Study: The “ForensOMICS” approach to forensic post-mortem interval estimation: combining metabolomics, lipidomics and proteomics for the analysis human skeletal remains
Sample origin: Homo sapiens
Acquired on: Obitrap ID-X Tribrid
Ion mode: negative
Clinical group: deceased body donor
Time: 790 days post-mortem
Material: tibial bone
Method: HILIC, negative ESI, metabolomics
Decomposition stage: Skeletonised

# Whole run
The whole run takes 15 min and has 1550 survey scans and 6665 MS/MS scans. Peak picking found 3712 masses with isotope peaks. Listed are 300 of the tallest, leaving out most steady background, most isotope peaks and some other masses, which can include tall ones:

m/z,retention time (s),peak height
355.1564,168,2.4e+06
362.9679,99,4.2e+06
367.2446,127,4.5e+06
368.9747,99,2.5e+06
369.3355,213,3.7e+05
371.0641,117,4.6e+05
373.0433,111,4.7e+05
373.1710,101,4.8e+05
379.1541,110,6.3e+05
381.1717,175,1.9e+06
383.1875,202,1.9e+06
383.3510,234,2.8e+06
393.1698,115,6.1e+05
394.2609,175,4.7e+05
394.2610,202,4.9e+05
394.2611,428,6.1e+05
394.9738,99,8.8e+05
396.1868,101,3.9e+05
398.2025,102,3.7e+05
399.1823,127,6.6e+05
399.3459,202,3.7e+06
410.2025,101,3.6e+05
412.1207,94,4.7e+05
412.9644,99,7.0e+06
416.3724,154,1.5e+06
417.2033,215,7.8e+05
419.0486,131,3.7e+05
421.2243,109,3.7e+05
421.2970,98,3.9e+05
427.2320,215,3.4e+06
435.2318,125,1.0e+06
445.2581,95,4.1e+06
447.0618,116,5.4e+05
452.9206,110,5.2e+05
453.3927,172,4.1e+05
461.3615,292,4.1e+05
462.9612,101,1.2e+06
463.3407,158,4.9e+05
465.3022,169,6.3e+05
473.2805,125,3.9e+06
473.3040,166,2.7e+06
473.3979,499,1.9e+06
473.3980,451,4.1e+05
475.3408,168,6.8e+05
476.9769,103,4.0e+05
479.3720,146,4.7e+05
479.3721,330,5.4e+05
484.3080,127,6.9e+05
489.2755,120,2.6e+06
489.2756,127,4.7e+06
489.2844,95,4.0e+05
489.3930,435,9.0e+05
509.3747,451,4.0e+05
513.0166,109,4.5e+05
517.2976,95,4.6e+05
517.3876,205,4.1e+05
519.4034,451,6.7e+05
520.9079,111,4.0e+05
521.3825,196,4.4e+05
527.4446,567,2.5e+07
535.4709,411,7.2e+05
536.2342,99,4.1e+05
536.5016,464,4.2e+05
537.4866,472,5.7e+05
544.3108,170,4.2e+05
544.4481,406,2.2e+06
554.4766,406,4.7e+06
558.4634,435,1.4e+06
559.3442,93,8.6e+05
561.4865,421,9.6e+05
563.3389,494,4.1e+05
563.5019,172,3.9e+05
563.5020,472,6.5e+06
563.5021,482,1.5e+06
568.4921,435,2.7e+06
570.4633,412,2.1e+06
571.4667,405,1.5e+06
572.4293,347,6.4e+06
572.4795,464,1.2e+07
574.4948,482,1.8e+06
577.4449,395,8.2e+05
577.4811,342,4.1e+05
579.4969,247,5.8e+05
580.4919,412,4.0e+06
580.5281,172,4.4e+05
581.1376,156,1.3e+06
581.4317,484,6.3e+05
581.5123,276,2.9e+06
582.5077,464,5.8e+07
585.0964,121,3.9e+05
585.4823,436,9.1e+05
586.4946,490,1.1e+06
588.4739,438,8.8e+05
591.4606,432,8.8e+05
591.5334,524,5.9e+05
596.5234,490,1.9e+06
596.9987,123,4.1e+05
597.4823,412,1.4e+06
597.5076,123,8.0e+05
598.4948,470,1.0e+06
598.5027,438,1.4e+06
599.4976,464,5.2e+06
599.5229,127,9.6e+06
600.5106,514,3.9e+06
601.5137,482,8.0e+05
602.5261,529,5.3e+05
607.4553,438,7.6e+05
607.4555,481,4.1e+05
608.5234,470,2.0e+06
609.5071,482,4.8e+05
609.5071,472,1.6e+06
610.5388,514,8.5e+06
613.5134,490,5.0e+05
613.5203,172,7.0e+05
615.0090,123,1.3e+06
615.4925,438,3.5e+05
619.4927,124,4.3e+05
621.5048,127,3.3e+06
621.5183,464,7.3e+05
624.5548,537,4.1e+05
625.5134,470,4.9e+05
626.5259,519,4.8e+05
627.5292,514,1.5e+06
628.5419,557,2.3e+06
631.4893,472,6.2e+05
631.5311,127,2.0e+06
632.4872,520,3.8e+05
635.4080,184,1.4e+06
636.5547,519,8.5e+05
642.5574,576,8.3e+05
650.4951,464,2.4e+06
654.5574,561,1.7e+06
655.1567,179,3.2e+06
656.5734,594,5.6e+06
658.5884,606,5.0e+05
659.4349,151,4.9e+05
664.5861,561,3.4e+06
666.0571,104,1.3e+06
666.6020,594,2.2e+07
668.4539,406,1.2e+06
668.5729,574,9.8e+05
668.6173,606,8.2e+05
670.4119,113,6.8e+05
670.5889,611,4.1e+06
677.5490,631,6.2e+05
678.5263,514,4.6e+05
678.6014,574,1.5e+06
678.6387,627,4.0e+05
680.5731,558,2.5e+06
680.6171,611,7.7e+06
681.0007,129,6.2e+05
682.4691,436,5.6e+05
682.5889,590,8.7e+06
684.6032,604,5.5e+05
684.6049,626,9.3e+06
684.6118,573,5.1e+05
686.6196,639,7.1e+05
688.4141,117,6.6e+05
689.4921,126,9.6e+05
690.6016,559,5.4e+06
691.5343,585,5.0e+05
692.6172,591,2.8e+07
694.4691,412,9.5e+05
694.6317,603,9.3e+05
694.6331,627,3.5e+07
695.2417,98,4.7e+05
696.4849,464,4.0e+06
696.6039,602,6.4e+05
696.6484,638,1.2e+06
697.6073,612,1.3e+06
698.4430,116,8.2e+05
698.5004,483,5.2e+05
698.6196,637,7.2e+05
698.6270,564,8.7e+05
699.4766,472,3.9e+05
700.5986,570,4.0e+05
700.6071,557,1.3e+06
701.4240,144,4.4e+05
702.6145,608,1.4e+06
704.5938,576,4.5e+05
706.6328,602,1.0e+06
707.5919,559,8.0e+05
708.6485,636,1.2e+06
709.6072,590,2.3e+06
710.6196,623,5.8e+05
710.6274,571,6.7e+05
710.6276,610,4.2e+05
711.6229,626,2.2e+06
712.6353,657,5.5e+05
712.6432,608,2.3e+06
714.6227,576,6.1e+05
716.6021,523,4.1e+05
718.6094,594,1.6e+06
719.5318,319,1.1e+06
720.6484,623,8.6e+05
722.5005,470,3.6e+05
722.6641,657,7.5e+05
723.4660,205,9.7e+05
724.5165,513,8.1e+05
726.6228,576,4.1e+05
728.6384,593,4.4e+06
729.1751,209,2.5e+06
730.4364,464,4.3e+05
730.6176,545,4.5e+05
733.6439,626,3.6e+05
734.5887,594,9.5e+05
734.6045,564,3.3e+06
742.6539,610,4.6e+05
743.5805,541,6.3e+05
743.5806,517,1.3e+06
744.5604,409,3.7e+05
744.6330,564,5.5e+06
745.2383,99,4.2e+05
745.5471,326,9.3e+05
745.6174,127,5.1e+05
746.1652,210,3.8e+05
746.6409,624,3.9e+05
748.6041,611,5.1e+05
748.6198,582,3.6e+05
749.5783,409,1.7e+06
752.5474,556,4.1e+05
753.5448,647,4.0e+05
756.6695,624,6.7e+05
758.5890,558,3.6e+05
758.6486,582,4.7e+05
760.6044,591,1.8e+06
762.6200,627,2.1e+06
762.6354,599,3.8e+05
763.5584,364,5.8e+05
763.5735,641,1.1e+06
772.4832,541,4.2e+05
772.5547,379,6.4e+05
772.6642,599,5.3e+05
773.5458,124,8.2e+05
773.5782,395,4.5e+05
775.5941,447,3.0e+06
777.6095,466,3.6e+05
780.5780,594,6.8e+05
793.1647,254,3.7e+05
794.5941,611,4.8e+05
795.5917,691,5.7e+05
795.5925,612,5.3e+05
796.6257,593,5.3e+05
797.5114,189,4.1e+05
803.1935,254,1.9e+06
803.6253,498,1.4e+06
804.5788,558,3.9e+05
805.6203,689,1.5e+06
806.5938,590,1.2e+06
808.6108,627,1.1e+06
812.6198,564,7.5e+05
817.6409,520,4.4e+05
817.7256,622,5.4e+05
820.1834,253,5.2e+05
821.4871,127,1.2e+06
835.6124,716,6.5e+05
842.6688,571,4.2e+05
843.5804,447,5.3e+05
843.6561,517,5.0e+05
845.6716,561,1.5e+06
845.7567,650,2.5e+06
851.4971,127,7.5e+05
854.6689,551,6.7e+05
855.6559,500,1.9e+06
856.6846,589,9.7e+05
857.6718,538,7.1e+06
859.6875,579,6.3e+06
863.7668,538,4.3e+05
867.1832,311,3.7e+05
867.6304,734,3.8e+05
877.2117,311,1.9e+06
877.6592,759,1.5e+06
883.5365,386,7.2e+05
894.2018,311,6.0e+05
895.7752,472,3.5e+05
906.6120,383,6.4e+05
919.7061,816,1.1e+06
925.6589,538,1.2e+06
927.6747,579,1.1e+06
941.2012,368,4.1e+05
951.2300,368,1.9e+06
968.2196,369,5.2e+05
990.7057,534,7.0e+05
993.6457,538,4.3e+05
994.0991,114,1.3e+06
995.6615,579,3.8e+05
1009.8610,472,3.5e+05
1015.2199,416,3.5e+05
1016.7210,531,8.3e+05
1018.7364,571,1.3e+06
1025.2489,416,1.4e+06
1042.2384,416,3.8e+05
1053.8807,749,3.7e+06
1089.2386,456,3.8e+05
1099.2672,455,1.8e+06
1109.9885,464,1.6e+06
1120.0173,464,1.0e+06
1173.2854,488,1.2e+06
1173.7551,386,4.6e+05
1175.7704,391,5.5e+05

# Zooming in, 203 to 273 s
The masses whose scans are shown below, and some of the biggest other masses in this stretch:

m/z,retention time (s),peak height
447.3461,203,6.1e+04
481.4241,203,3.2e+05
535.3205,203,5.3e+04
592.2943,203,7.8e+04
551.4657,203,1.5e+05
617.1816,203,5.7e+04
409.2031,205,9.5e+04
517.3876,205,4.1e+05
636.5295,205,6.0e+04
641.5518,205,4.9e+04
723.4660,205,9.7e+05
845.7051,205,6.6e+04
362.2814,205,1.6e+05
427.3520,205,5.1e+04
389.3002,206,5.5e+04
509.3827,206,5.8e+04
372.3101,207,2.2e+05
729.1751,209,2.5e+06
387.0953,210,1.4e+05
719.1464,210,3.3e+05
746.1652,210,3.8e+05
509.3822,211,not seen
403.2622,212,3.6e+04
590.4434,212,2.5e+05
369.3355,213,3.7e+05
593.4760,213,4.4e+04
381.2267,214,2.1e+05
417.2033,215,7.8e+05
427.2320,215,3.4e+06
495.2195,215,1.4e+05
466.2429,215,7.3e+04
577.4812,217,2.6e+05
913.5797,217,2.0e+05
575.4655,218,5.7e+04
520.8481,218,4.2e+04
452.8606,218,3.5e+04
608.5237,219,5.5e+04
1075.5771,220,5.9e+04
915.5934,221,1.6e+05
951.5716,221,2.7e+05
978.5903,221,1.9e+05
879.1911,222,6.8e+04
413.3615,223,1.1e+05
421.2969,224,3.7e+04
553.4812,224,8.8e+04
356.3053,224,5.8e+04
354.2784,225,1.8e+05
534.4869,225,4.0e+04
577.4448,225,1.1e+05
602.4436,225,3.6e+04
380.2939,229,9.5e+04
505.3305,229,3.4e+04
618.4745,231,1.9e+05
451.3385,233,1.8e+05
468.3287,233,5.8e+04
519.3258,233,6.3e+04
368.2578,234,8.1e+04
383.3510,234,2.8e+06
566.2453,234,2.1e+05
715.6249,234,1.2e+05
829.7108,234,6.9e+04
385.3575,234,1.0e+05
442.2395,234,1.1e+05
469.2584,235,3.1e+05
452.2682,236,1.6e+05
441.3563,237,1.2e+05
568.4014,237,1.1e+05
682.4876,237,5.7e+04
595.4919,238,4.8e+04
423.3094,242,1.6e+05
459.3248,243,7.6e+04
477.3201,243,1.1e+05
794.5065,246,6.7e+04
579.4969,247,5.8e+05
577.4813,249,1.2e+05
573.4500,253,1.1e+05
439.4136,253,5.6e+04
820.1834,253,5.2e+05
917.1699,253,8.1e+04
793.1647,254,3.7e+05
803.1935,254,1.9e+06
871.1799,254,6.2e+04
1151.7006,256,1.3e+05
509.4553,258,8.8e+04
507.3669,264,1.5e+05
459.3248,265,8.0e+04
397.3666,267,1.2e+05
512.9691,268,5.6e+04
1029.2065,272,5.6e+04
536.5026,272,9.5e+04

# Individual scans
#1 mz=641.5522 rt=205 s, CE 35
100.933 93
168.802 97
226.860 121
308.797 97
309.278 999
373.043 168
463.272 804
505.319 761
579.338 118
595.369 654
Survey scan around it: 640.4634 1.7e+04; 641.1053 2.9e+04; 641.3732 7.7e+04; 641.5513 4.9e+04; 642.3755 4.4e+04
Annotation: C42H73O4-; most likely C42H74O4 as [M-H]-. No structure assigned. Much of the strong signal is not assigned to this ion. The spectrum may be mixed.

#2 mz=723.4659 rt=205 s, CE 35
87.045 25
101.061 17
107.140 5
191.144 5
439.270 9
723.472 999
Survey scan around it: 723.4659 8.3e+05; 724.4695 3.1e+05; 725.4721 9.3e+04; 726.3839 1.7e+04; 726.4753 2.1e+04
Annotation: Tentatively Nigericin, COC1CC(CC2CCC(C)C(C(C)C(=O)O)O2)OC2(OC(C)(C3CCC(C)(C4OC(C5OC(O)(CO)C(C)CC5C)CC4C)O3)CC2C)C1C (C40H68O11, [M-H]-). Estimated probability 0.54.
Ranked candidates for C40H68O11 [M-H]-:
- Nigericin, COC1CC(CC2CCC(C)C(C(C)C(=O)O)O2)OC2(OC(C)(C3CCC(C)(C4OC(C5OC(O)(CO)C(C)CC5C)CC4C)O3)CC2C)C1C 0.54
- CC1CC(C)C(O)(CO)OC1C1CC(C)C(C2(C)CCC(C3(C)CC(C)C4(OC(CC5CCC(C)C(C(C)C(=O)O)O5)CC(CO)C4C)O3)O2)O1 0.12
- Abierixin, COC1CC(CC(O)CCC(C)C=C(C)C(=O)O)OC2(OC(C)(C3CCC(C)(C4OC(C5OC(O)(CO)C(C)CC5C)CC4C)O3)CC2C)C1C 0.07
- other 0.27
Annotated peaks:
- m/z 723.472 C40H67O11- (precursor)
- m/z 439.270 C24H39O7-
- m/z 191.144 C13H19O-
- m/z 101.061 C5H9O2-
- m/z 87.045 C4H7O2-

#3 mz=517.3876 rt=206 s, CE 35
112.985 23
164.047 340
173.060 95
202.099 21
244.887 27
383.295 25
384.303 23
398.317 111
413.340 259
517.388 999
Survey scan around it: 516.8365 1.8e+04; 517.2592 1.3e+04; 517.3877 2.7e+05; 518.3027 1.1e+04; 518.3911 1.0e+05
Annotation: Formula candidates: C32H53O5- 0.56. The first would be C32H54O5 as [M-H]-. Assuming C32H53O5-: assigned product ions: 413.340 C28H45O2-, 383.295 C26H39O2-, 173.060 C11H9O2-.

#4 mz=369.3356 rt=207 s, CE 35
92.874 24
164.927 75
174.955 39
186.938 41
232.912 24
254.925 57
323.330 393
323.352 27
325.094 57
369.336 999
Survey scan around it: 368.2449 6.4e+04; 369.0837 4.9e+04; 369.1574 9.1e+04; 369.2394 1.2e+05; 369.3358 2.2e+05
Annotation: Ion formula probably C23H45O3-. Estimated probability 0.72. Likely class: Fatty Acyls. The spectrum may be mixed.
Annotated peaks:
- m/z 369.336 C23H45O3- (precursor)
- m/z 323.330 C22H43O- (CH2O2 lost)

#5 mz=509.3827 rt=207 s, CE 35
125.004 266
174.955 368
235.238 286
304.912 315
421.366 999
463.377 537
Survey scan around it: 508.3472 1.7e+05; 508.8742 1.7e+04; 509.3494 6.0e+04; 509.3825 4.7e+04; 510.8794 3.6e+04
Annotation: The ion is C30H53O6-. A better scan would help confirm this. Estimated probability 0.94. The spectrum may be mixed.
Annotated peaks:
- m/z 463.377 C29H51O4- (CH2O2 lost)
- m/z 421.366 C27H49O3- (C3H4O3 lost)

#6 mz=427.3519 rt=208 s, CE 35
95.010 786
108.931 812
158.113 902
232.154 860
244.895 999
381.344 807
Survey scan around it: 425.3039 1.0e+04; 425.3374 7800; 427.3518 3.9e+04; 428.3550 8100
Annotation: Ion formula probably C24H47N2O4-. A better scan would help confirm this. Much of the strong signal is not assigned to this ion.

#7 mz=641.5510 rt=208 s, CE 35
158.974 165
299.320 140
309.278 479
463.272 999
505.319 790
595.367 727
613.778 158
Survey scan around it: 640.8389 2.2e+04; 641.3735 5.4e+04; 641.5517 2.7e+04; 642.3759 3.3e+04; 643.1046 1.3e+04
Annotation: C42H73O4-; most likely C42H74O4 as [M-H]-. No structure assigned. Much of the strong signal is not assigned to this ion. The spectrum may be mixed.

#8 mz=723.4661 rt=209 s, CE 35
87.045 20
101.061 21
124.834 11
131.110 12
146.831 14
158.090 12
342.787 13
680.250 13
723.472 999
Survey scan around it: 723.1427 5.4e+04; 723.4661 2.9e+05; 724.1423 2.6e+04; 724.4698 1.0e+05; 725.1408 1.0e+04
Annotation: Tentatively Nigericin, COC1CC(CC2CCC(C)C(C(C)C(=O)O)O2)OC2(OC(C)(C3CCC(C)(C4OC(C5OC(O)(CO)C(C)CC5C)CC4C)O3)CC2C)C1C (C40H68O11, [M-H]-).

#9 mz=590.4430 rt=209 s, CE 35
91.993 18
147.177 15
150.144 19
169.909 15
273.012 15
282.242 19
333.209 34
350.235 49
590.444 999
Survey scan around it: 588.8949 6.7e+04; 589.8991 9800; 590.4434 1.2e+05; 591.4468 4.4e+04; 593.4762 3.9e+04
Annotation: [M-H]- of C32H65NO6S; a weak lead is CC(C)CCCCCCCCCCCC(O)C(CS(=O)(=O)O)NC(=O)C(O)CCCCCCCCCCC(C)C or something close to it. A better scan would help confirm this. Estimated probability 0.51.
Ranked candidates for C32H65NO6S [M-H]-:
- CC(C)CCCCCCCCCCCC(O)C(CS(=O)(=O)O)NC(=O)C(O)CCCCCCCCCCC(C)C 0.40
- CCCCCCCCCCCCCCC(O)C(CS(=O)(=O)O)NC(=O)C(O)CCCCCCCCCCCCC 0.21
- other 0.39
Annotated peaks:
- m/z 590.444 C32H64NO6S- (precursor)
- m/z 350.235 C17H36NO4S-
- m/z 333.209 C17H33O4S-
- m/z 282.242 C17H32NO2-

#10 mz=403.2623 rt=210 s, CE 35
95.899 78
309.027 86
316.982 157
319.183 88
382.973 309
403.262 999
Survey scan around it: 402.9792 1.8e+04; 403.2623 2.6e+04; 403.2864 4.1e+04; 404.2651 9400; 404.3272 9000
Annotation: The ion is C28H35O2-. A better scan would help confirm this. The spectrum may be mixed.

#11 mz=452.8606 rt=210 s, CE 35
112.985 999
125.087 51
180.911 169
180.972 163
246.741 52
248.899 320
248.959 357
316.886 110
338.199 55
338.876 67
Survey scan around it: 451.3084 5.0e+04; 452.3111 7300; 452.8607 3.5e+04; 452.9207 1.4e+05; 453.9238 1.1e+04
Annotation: Likely inorganic or metal-containing ion. Estimated probability 0.80. The spectrum may be mixed.

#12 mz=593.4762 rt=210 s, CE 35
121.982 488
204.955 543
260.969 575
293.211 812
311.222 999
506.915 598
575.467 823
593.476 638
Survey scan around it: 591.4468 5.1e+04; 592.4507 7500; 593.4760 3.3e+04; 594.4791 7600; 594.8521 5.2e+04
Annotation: C36H65O6-; most likely C36H66O6 as [M-H]-. No structure assigned. Estimated probability 0.88. Likely class: Fatty Acyls. A better scan would help confirm this.
Annotated peaks:
- m/z 593.476 C36H65O6- (precursor)
- m/z 575.467 C36H63O5- (H2O lost)
- m/z 311.222 C18H31O4-
- m/z 293.211 C18H29O3-

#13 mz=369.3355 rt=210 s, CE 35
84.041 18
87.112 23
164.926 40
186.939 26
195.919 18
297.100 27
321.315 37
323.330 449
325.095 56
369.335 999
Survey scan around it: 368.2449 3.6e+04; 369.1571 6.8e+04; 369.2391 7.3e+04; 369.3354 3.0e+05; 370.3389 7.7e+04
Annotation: Ion formula probably C23H45O3-. A better scan would help confirm this. Estimated probability 0.71.
Annotated peaks:
- m/z 369.335 C23H45O3- (precursor)
- m/z 323.330 C22H43O- (CH2O2 lost)
- m/z 321.315 C22H41O- (CH4O2 lost)

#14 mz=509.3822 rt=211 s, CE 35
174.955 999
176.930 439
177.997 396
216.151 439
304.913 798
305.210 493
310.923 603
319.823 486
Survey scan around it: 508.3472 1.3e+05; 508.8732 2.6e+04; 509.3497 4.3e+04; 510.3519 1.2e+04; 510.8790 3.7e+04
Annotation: The ion is C30H53O6-. A better scan would help confirm this. Much of the strong signal is not assigned to this ion.

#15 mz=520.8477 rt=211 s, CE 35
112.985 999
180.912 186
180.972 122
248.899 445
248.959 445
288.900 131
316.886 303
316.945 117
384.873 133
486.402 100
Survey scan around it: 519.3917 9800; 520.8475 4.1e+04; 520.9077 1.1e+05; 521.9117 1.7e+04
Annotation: Likely inorganic or metal-containing ion. Estimated probability 0.80. The spectrum may be mixed.

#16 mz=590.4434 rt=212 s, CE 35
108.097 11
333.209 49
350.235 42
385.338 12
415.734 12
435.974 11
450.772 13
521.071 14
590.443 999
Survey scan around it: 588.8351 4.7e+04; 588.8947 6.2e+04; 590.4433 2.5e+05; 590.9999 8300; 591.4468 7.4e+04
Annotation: [M-H]- of C32H65NO6S; a weak lead is CC(C)CCCCCCCCCCCC(O)C(CS(=O)(=O)O)NC(=O)C(O)CCCCCCCCCCC(C)C or something close to it. A better scan would help confirm this. Estimated probability 0.51.
Ranked candidates for C32H65NO6S [M-H]-:
- CC(C)CCCCCCCCCCCC(O)C(CS(=O)(=O)O)NC(=O)C(O)CCCCCCCCCCC(C)C 0.40
- CCCCCCCCCCCCCCC(O)C(CS(=O)(=O)O)NC(=O)C(O)CCCCCCCCCCCCC 0.21
- other 0.39
Annotated peaks:
- m/z 590.443 C32H64NO6S- (precursor)
- m/z 350.235 C17H36NO4S-
- m/z 333.209 C17H33O4S-

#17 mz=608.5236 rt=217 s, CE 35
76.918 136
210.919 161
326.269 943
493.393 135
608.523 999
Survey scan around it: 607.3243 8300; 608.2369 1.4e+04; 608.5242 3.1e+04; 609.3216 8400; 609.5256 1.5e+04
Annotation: Ion formula probably C37H70NO5-. Estimated probability 0.52.
Annotated peaks:
- m/z 608.523 C37H70NO5- (precursor)
- m/z 326.269 C19H36NO3-

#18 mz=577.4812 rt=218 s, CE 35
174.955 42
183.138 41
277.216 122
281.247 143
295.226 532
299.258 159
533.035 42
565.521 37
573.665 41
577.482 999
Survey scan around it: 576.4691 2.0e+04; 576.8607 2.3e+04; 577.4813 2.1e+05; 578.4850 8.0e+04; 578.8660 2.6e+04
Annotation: Ion formula probably C36H65O5-. Estimated probability 0.82.
Annotated peaks:
- m/z 577.482 C36H65O5- (precursor)
- m/z 299.258 C18H35O3-
- m/z 295.226 C18H31O3-
- m/z 281.247 C18H33O2-
- m/z 277.216 C18H29O2-
- m/z 183.138 C11H19O2-

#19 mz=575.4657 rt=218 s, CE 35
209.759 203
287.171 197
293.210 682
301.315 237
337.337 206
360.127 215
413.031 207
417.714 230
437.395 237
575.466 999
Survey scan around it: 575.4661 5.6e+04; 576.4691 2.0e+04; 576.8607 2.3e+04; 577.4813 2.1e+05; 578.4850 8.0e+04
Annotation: The ion is C36H63O5-. A better scan would help confirm this. Much of the strong signal is not assigned to this ion.

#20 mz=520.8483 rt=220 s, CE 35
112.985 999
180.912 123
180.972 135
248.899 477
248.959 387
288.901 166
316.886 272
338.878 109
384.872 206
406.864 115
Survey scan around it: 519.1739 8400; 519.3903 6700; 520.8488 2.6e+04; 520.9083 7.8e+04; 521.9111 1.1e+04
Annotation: Likely inorganic or metal-containing ion. Estimated probability 0.80. The spectrum may be mixed.

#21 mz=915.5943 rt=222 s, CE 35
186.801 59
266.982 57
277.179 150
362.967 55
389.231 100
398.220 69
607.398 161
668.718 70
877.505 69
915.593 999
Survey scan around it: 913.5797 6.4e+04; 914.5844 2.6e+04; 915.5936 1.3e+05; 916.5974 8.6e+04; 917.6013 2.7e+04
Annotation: Ion formula probably C56H83O10-. This ion alone may not settle the call.

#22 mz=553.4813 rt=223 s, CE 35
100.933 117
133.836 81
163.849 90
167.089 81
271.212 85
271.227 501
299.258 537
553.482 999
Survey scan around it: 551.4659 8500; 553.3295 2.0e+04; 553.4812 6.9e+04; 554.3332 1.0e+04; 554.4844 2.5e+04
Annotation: C34H65O5-; most likely C34H66O5 as [M-H]-. No structure assigned. Estimated probability 0.82.
Ranked candidates for C34H66O5 [M-H]-:
- 11-(11-hydroxyhexadecanoyloxy)octadecanoic acid, CCCCCCCC(CCCCCCCCCC(=O)O)OC(=O)CCCCCCCCCC(O)CCCCC 0.43
- other 0.57
Annotated peaks:
- m/z 553.482 C34H65O5- (precursor)
- m/z 299.258 C18H35O3-
- m/z 271.227 C16H31O3-

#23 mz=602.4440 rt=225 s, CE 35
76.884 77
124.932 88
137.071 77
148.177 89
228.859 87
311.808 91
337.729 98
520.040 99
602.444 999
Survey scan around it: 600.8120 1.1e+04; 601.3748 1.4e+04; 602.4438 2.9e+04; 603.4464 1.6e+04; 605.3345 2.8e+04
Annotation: Ion formula probably C33H64NO6S-. A better scan would help confirm this.

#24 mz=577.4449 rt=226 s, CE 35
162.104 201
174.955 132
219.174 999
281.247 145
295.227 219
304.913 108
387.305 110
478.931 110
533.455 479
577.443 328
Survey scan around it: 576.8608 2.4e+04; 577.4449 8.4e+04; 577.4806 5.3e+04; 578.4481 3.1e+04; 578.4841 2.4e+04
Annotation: Ion formula probably C35H61O6-. Estimated probability 0.62.
Annotated peaks:
- m/z 577.443 C35H61O6- (precursor)
- m/z 533.455 C34H61O4- (CO2 lost)
- m/z 295.227 C18H31O3-
- m/z 281.247 C18H33O2-
- m/z 219.174 C15H23O-

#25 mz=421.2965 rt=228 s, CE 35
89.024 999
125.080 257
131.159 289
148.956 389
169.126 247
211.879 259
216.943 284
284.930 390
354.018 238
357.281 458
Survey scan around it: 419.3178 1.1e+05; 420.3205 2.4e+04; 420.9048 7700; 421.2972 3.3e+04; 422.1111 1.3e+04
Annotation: Precursor loses CH2O2 + H2O to 357.281.

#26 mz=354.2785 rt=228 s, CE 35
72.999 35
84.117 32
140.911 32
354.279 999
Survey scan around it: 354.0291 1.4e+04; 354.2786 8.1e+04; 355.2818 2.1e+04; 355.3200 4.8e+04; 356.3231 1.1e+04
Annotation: The ion is C24H36NO-. A better scan would help confirm this.

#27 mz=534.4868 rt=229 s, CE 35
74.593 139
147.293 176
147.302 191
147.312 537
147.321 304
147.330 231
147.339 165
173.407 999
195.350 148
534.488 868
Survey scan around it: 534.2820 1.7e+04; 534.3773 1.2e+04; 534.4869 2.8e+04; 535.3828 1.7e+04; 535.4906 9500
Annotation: Ion formula probably C34H64NO3-. A better scan would help confirm this. Much of the strong signal is not assigned to this ion. The spectrum may be mixed.

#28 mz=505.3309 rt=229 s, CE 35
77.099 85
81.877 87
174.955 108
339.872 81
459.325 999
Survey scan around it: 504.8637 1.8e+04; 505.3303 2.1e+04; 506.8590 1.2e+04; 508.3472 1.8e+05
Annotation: Ion formula probably C33H45O4-. A better scan would help confirm this. Estimated probability 0.71.
Annotated peaks:
- m/z 459.325 C32H43O2- (CH2O2 lost)

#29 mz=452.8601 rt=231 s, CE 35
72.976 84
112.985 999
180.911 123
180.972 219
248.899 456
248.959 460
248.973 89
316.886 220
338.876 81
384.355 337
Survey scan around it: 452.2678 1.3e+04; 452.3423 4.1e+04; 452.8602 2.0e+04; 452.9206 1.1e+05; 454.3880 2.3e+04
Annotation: Likely inorganic or metal-containing ion. Estimated probability 0.80. The spectrum may be mixed.

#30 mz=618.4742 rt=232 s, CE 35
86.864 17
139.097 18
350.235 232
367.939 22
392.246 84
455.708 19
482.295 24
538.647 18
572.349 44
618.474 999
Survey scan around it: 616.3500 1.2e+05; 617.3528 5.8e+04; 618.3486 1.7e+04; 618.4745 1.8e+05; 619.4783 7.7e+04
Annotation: Ion formula probably C34H68NO6S-. Estimated probability 0.76. Likely class: Fatty Acyls. A better scan would help confirm this.
Annotated peaks:
- m/z 618.474 C34H68NO6S- (precursor)
- m/z 392.246 C19H38NO5S-
- m/z 350.235 C17H36NO4S-

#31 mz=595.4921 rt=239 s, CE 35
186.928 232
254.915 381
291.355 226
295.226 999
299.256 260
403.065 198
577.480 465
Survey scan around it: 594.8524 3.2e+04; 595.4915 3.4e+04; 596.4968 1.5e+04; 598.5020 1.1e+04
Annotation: Ion formula probably C36H67O6-. A better scan would help confirm this. Estimated probability 0.80.
Annotated peaks:
- m/z 577.480 C36H65O5- (H2O lost)
- m/z 299.256 C18H35O3-
- m/z 295.226 C18H31O3-

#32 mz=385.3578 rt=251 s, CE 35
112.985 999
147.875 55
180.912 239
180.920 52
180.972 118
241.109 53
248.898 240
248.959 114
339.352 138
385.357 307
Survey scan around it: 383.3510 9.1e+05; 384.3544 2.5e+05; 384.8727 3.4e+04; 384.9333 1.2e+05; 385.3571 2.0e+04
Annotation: Ion formula probably C24H47O3-. What was isolated is the M+2 isotope of that ion. The spectrum may be mixed.

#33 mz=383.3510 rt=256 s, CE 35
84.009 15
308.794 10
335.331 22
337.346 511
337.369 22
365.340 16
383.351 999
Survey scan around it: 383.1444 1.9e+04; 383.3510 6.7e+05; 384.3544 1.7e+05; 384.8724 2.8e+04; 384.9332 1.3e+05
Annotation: The ion is C24H47O3-. Estimated probability 1.00.
Annotated peaks:
- m/z 383.351 C24H47O3- (precursor)
- m/z 337.346 C23H45O- (CH2O2 lost)
- m/z 335.331 C23H43O- (CH4O2 lost)

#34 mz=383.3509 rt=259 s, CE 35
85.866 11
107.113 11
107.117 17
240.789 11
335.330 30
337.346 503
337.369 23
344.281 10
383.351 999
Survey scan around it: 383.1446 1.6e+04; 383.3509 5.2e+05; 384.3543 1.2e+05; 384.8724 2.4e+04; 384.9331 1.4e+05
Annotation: The ion is C24H47O3-. Estimated probability 0.98.
Annotated peaks:
- m/z 383.351 C24H47O3- (precursor)
- m/z 337.346 C23H45O- (CH2O2 lost)
- m/z 335.330 C23H43O- (CH4O2 lost)

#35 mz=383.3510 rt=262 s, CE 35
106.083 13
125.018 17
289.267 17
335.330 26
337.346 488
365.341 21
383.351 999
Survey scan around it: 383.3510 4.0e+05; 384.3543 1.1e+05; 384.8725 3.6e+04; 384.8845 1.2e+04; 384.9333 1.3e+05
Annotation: The ion is C24H47O3-. Estimated probability 1.00. Likely class: Fatty Acyls.
Annotated peaks:
- m/z 383.351 C24H47O3- (precursor)
- m/z 365.341 C24H45O2- (H2O lost)
- m/z 337.346 C23H45O- (CH2O2 lost)
- m/z 335.330 C23H43O- (CH4O2 lost)

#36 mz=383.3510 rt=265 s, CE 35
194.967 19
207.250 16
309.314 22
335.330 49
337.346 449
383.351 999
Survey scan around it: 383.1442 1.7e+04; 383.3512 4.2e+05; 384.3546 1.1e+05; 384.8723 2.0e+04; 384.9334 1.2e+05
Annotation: The ion is C24H47O3-. Estimated probability 1.00. Likely class: Fatty Acyls.
Annotated peaks:
- m/z 383.351 C24H47O3- (precursor)
- m/z 337.346 C23H45O- (CH2O2 lost)
- m/z 335.330 C23H43O- (CH4O2 lost)
- m/z 309.314 C21H41O- (C3H6O2 lost)

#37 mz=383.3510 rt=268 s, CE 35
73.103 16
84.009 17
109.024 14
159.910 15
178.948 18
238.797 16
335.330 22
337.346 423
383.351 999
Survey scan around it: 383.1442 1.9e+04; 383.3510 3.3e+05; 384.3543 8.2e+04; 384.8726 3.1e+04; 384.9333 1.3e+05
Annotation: The ion is C24H47O3-. Estimated probability 0.99. Likely class: Fatty Acyls.
Annotated peaks:
- m/z 383.351 C24H47O3- (precursor)
- m/z 337.346 C23H45O- (CH2O2 lost)
- m/z 335.330 C23H43O- (CH4O2 lost)

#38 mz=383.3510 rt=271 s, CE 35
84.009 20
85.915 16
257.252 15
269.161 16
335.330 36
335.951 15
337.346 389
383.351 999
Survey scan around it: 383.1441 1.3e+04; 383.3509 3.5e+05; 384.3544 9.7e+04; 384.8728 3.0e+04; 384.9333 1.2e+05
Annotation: The ion is C24H47O3-. Estimated probability 0.99.
Annotated peaks:
- m/z 383.351 C24H47O3- (precursor)
- m/z 337.346 C23H45O- (CH2O2 lost)
- m/z 335.330 C23H43O- (CH4O2 lost)

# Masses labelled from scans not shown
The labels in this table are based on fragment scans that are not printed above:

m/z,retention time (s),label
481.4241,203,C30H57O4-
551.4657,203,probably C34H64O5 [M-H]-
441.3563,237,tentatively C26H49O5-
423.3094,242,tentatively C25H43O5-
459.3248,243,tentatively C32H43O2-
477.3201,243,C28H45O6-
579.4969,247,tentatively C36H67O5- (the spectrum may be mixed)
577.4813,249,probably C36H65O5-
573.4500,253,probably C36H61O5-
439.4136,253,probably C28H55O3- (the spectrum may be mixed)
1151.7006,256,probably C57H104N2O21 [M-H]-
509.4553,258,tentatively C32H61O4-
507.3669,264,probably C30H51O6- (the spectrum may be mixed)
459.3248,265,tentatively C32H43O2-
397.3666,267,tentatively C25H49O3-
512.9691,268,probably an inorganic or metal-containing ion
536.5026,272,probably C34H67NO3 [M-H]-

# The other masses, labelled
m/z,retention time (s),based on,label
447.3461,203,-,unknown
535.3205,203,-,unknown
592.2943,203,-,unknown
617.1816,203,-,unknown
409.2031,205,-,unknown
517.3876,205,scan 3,unknown
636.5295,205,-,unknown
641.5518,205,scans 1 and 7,probably C42H74O4 [M-H]- (the spectrum may be mixed)
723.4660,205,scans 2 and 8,"tentatively Nigericin, C40H68O11 [M-H]-"
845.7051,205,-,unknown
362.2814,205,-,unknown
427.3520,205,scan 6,tentatively C24H47N2O4- (the spectrum may be mixed)
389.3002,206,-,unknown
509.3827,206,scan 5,probably C30H53O6- (the spectrum may be mixed)
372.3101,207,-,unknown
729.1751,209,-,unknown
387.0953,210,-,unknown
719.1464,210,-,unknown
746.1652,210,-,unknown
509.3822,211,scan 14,"probably C30H53O6- (the spectrum may be mixed) (not in the survey scan, so doubtful)"
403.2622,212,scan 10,probably C28H35O2- (the spectrum may be mixed)
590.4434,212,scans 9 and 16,"tentatively CC(C)CCCCCCCCCCCC(O)C(CS(=O)(=O)O)NC(=O)C(O)CCCCCCCCCCC(C)C or an isomer, C32H65NO6S [M-H]-"
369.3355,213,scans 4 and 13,tentatively C23H45O3- (the spectrum may be mixed)
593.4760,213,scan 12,probably C36H66O6 [M-H]-
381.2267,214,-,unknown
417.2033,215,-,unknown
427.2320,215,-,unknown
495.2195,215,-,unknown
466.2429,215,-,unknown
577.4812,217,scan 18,tentatively C36H65O5-
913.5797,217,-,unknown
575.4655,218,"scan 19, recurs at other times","probably C36H63O5- (the spectrum may be mixed) (perhaps background, or a peak's tail)"
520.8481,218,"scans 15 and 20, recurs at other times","probably an inorganic or metal-containing ion (perhaps background, or a peak's tail)"
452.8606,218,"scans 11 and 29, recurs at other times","probably an inorganic or metal-containing ion (perhaps background, or a peak's tail)"
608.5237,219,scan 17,tentatively C37H70NO5-
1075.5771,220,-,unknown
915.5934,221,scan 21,"tentatively C56H83O10-, which with 951.5716 and 978.5903 fits [M-H]- of C56H84O10"
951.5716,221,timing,probably [M+Cl]- of the molecule that gives 915.5934 (tentatively C56H84O10)
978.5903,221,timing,probably [M+NO3]- of the molecule that gives 915.5934 (tentatively C56H84O10)
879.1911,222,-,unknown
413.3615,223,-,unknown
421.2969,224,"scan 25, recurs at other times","unknown (perhaps background, or a peak's tail)"
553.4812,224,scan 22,probably C34H66O5 [M-H]-
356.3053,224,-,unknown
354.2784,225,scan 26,probably C24H36NO-
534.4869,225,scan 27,tentatively C34H64NO3- (the spectrum may be mixed)
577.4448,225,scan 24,tentatively C35H61O6-
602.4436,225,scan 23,tentatively C33H64NO6S-
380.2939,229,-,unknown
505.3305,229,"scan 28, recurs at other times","tentatively C33H45O4- (perhaps background, or a peak's tail)"
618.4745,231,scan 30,tentatively C34H68NO6S-
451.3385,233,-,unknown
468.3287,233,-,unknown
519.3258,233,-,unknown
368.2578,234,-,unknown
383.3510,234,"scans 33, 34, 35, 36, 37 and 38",C24H47O3-
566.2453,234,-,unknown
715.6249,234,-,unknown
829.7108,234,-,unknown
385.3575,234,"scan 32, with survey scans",probably an isotope peak of 383.3510
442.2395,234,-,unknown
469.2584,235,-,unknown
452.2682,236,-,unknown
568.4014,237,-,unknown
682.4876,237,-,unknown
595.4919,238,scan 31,tentatively C36H67O6-
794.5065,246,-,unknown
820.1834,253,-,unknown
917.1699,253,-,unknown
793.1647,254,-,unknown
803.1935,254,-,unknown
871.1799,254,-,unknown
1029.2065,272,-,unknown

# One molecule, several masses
- At 221 s, 3 masses probably come from one molecule, C56H84O10: 915.5934 [M-H]-, 951.5716 [M+Cl]- and 978.5903 [M+NO3]-.